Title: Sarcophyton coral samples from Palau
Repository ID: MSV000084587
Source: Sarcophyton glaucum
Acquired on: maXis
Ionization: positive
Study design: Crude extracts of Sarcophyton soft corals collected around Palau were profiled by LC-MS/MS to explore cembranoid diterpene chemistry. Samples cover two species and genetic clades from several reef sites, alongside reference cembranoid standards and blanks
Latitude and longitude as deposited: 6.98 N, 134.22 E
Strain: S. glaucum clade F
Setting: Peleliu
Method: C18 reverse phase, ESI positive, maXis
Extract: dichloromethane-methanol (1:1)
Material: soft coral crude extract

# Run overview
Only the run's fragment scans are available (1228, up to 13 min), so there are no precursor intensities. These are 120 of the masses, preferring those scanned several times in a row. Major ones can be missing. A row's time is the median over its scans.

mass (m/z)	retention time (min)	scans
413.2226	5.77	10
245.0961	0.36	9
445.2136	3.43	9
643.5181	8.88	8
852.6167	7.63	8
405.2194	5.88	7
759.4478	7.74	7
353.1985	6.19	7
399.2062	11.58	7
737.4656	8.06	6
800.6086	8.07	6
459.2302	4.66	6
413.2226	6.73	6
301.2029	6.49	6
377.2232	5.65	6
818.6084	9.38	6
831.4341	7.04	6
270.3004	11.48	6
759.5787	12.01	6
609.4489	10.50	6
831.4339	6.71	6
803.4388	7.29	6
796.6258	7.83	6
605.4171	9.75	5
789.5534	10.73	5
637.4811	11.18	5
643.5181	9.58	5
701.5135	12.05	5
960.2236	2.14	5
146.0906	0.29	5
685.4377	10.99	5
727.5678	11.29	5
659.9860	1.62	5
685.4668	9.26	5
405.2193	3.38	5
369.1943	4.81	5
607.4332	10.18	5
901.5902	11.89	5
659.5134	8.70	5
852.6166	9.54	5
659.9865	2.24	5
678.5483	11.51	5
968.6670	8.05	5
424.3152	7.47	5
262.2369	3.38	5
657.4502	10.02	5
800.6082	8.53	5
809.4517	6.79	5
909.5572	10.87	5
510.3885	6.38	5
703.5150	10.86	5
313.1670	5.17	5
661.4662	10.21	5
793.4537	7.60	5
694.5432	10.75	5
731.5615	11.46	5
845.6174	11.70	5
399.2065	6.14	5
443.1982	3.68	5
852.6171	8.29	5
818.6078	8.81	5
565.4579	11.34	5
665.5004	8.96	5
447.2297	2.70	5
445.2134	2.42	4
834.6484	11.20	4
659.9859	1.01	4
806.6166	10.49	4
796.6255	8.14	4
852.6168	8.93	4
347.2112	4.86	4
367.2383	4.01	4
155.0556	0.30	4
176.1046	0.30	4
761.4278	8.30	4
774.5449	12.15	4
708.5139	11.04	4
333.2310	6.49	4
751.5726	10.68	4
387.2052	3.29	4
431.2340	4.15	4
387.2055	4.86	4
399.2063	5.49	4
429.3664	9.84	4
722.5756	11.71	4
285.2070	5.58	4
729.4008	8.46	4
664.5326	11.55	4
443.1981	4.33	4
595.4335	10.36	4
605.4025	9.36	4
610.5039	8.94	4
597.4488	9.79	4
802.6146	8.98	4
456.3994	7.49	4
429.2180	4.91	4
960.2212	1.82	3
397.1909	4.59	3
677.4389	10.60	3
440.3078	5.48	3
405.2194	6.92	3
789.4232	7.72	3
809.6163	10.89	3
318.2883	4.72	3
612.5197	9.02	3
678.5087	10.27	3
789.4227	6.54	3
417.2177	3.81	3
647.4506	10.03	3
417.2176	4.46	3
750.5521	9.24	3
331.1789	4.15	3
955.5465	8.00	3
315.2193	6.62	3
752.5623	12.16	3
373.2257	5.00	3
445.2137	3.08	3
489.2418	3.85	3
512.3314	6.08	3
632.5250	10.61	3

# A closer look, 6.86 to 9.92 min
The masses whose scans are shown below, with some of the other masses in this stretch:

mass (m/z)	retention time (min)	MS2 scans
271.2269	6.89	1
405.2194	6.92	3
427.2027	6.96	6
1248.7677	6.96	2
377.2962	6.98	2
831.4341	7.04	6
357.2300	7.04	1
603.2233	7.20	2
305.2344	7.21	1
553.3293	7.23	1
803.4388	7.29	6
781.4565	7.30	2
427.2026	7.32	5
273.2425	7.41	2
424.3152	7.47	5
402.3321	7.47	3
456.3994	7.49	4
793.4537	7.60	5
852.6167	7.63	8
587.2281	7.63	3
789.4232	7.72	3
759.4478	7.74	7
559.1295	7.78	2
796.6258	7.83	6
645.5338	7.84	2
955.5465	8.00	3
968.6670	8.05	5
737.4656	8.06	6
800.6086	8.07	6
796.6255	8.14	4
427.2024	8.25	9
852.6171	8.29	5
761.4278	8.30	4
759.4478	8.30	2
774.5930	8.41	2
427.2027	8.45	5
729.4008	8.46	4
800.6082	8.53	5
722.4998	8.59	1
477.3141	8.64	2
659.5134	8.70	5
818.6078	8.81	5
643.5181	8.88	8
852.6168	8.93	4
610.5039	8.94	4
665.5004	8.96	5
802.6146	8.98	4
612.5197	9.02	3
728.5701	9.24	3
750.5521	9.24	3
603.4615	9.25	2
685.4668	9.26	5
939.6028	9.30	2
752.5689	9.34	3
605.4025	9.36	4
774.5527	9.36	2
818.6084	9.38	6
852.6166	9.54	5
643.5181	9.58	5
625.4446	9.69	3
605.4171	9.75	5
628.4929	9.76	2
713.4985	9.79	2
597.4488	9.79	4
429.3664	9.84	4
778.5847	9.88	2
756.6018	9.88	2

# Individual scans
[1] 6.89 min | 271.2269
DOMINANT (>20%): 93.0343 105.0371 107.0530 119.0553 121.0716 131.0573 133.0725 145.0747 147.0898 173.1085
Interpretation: Formula: undetermined. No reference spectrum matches.

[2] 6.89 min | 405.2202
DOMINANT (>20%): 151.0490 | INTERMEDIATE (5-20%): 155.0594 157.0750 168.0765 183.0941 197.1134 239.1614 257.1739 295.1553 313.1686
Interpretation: Small ions: 168.0765 C7H10N3O2+. Formula: undetermined. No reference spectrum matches.

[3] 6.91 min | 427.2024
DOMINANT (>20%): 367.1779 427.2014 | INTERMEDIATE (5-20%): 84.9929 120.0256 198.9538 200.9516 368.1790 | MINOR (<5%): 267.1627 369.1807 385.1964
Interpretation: Best ion formula, uncertain: C27H27N2O3+.

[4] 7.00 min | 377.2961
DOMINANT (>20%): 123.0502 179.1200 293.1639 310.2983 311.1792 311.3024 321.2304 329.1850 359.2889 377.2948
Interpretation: Formula: undetermined. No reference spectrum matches.

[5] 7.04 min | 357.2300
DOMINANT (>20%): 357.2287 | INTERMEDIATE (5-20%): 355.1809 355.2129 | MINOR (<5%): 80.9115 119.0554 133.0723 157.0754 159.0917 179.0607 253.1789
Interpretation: Small ions: 159.0917 C10H11N2+. Formula: undetermined. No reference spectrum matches.

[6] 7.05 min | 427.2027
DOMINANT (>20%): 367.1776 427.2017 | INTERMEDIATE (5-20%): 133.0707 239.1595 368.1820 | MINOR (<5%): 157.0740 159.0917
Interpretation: Best ion formula, uncertain: C27H27N2O3+.

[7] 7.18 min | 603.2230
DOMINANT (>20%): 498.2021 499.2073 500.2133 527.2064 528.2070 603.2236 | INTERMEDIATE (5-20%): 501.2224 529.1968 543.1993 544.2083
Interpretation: Losses from the precursor: C2H4O2 to 543.1993. Tentative formulas, best first: C26H39N2O12S+ 0.15. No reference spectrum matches.

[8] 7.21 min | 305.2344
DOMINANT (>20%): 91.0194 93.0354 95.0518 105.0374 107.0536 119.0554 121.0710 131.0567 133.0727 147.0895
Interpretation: Formula: undetermined. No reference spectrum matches.

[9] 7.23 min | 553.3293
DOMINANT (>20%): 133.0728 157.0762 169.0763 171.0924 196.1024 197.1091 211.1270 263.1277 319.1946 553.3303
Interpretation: Small ions: 169.0763 C11H9N2+, 157.0762 C10H9N2+. Formula: undetermined. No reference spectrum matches.

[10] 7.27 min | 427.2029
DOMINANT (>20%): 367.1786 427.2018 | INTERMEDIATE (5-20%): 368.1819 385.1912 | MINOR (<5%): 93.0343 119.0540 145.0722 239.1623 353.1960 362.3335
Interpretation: Best ion formula, uncertain: C27H27N2O3+.

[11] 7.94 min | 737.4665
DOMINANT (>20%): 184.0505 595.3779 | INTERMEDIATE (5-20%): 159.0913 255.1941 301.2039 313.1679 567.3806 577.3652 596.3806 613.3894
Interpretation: Small ions: 159.0913 C10H11N2+. Formula: undetermined. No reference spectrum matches.

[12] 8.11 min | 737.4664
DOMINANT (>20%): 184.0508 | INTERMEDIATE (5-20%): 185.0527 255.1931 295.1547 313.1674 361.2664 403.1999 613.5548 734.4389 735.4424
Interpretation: Formula: undetermined. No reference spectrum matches.

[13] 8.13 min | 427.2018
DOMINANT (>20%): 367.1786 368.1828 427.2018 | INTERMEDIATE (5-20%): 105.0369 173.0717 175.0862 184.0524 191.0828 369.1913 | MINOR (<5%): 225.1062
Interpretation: Best ion formula, uncertain: C24H28FN2O4+. A better scan would help confirm this.
Assigned peaks:
- 427.2018 = precursor
- 367.1786 = C22H25NO4+•
- 191.0828 = C7H12FN2O3+
- 175.0862 = C10H11N2O+

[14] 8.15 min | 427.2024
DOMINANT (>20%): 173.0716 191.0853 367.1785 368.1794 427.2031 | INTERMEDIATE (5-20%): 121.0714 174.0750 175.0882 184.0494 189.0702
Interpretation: Best ion formula, uncertain: C24H28FN2O4+. A better scan would help confirm this.
Assigned peaks:
- 427.2031 = precursor
- 367.1785 = C22H25NO4+•
- 191.0853 = C15H11+
- 175.0882 = C7H12FN2O2+

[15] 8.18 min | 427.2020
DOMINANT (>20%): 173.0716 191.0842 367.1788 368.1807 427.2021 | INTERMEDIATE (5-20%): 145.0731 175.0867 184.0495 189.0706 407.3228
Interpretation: Best ion formula, uncertain: C24H28FN2O4+. A better scan would help confirm this.
Assigned peaks:
- 427.2021 = precursor
- 367.1788 = C22H25NO4+•
- 175.0867 = C10H11N2O+

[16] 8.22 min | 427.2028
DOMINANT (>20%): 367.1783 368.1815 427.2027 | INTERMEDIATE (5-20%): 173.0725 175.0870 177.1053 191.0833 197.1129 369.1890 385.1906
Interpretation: Best ion formula, uncertain: C24H28FN2O4+. A better scan would help confirm this.
Assigned peaks:
- 427.2027 = precursor
- 367.1783 = C22H25NO4+•
- 191.0833 = C7H12FN2O3+
- 173.0725 = C7H10FN2O2+

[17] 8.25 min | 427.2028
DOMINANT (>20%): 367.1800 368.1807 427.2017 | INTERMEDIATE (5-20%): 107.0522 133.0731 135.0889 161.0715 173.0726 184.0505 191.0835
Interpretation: Best ion formula, uncertain: C27H27N2O3+.
Assigned peaks:
- 427.2017 = precursor
- 367.1800 = C25H23N2O+ loss of C2H4O2
- 161.0715 = C9H9N2O+

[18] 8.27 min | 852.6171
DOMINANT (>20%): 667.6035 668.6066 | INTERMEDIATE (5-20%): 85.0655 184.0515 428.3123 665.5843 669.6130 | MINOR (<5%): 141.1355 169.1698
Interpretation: Best ion formula, uncertain: C48H87NO9P+.
Assigned peaks:
- 667.6035 = C45H79O3+
- 428.3123 = C20H47NO6P+
- 85.0655 = C5H9O+

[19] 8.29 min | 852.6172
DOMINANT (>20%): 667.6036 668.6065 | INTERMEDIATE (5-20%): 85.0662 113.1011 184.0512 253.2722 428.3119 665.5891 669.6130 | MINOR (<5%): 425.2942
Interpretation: Best ion formula, uncertain: C48H87NO9P+.
Assigned peaks:
- 667.6036 = C45H79O3+
- 665.5891 = C45H77O3+
- 184.0512 = C12H8O2+•

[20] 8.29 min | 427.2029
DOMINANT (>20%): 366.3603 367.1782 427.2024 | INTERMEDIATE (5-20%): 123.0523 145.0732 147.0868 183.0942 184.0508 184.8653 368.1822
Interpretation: Best ion formula, uncertain: C24H28FN2O4+. A better scan would help confirm this.
Assigned peaks:
- 427.2024 = precursor
- 367.1782 = C22H25NO4+•

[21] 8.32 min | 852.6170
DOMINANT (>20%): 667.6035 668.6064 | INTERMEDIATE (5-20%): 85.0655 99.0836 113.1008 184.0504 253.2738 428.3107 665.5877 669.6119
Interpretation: Best ion formula, uncertain: C48H87NO9P+.
Assigned peaks:
- 667.6035 = C45H79O3+
- 665.5877 = C45H77O3+
- 85.0655 = C5H9O+

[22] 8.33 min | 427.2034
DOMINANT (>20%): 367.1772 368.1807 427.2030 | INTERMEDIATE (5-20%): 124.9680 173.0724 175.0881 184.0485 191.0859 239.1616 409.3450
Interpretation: Best ion formula, uncertain: C24H28FN2O4+.
Assigned peaks:
- 427.2030 = precursor
- 367.1772 = C22H25NO4+•
- 184.0485 = C7H8N2O4+•
- 175.0881 = C7H12FN2O2+
- 173.0724 = C7H10FN2O2+

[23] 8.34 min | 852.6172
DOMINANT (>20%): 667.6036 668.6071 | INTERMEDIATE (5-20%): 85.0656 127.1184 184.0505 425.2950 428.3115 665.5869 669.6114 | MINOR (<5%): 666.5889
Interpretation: Best ion formula, uncertain: C48H87NO9P+.
Assigned peaks:
- 667.6036 = C45H79O3+
- 665.5869 = C45H77O3+
- 85.0656 = C5H9O+

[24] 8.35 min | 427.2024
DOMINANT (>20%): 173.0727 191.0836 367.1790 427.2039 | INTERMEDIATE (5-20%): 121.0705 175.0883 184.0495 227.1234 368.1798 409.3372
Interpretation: Best ion formula, uncertain: C24H28FN2O4+. A better scan would help confirm this.
Assigned peaks:
- 427.2039 = precursor
- 367.1790 = C22H25NO4+•
- 227.1234 = C16H16F+
- 175.0883 = C7H12FN2O2+
- 173.0727 = C7H10FN2O2+

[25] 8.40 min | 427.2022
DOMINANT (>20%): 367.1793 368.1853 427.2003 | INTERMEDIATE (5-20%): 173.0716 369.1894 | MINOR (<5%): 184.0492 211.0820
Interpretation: Best ion formula, uncertain: C24H28FN2O4+. A better scan would help confirm this.

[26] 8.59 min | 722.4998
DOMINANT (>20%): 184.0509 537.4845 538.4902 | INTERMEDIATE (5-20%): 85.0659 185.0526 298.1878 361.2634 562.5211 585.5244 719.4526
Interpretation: Lipid: PS 31:0 (C37H72NO10P, [M+H]+).
Assigned peaks:
- 562.5211 = C36H68NO3+

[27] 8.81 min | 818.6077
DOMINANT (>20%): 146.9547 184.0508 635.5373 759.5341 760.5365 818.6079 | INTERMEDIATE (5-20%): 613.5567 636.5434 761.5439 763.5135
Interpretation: Losses from the precursor: C3H9N to 759.5341. Formula: undetermined. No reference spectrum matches.

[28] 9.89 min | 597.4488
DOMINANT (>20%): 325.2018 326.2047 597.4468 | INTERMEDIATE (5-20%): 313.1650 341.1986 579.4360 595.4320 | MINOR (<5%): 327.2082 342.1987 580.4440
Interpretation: Level 4: C33H60N2O7 | [M+H]+.
Assigned peaks:
- 597.4468 = precursor
- 579.4360 = C33H59N2O6+ loss of H2O
- 325.2018 = C18H29O5+
- 313.1650 = C16H25O6+

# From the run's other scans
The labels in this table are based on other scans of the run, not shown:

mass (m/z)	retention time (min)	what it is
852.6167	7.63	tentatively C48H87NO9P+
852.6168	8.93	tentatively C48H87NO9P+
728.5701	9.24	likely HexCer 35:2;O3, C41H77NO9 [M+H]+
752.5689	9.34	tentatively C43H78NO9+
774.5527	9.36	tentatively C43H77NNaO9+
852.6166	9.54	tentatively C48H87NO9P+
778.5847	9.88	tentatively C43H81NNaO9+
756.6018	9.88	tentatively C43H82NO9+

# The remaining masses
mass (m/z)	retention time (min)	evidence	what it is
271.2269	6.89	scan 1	not assigned
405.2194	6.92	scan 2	not assigned
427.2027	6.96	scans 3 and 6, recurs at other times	tentatively C27H27N2O3+ (perhaps background, or a peak's tail)
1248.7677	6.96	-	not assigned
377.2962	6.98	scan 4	not assigned
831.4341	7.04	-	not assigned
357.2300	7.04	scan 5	not assigned
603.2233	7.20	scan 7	not assigned
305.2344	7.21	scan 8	not assigned
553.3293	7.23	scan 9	not assigned
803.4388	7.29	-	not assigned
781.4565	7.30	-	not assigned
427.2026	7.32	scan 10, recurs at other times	tentatively C27H27N2O3+ (perhaps background, or a peak's tail)
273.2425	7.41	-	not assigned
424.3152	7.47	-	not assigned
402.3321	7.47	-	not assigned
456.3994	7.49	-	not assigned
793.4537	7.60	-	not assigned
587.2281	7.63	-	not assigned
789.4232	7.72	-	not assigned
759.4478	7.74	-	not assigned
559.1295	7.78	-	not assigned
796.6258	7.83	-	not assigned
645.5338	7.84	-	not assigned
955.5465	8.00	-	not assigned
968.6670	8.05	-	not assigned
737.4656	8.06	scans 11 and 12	not assigned
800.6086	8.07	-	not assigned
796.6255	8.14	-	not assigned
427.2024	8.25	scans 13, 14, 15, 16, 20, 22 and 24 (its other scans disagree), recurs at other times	tentatively C24H28FN2O4+ (perhaps background, or a peak's tail)
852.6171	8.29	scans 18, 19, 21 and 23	tentatively C48H87NO9P+
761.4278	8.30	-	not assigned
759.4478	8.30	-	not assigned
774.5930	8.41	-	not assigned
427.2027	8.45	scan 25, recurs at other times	tentatively C24H28FN2O4+ (perhaps background, or a peak's tail)
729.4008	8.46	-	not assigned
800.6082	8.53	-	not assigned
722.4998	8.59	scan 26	PS 31:0, C37H72NO10P [M+H]+
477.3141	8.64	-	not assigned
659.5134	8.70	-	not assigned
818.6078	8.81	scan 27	not assigned
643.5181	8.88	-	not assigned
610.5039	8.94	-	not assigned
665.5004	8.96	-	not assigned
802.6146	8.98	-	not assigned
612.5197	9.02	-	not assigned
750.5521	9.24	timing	probably [M+Na]+ of the molecule that gives 728.5701 (likely HexCer 35:2;O3)
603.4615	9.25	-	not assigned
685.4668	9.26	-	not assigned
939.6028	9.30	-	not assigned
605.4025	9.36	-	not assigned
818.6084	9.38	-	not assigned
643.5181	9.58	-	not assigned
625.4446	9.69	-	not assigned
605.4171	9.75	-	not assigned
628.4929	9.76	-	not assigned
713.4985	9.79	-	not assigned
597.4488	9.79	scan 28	probably C33H60N2O7 [M+H]+
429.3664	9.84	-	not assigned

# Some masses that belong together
- At 9.24 min, 2 masses probably come from one molecule, likely HexCer 35:2;O3 (C41H77NO9): 728.5701 [M+H]+ and 750.5521 [M+Na]+.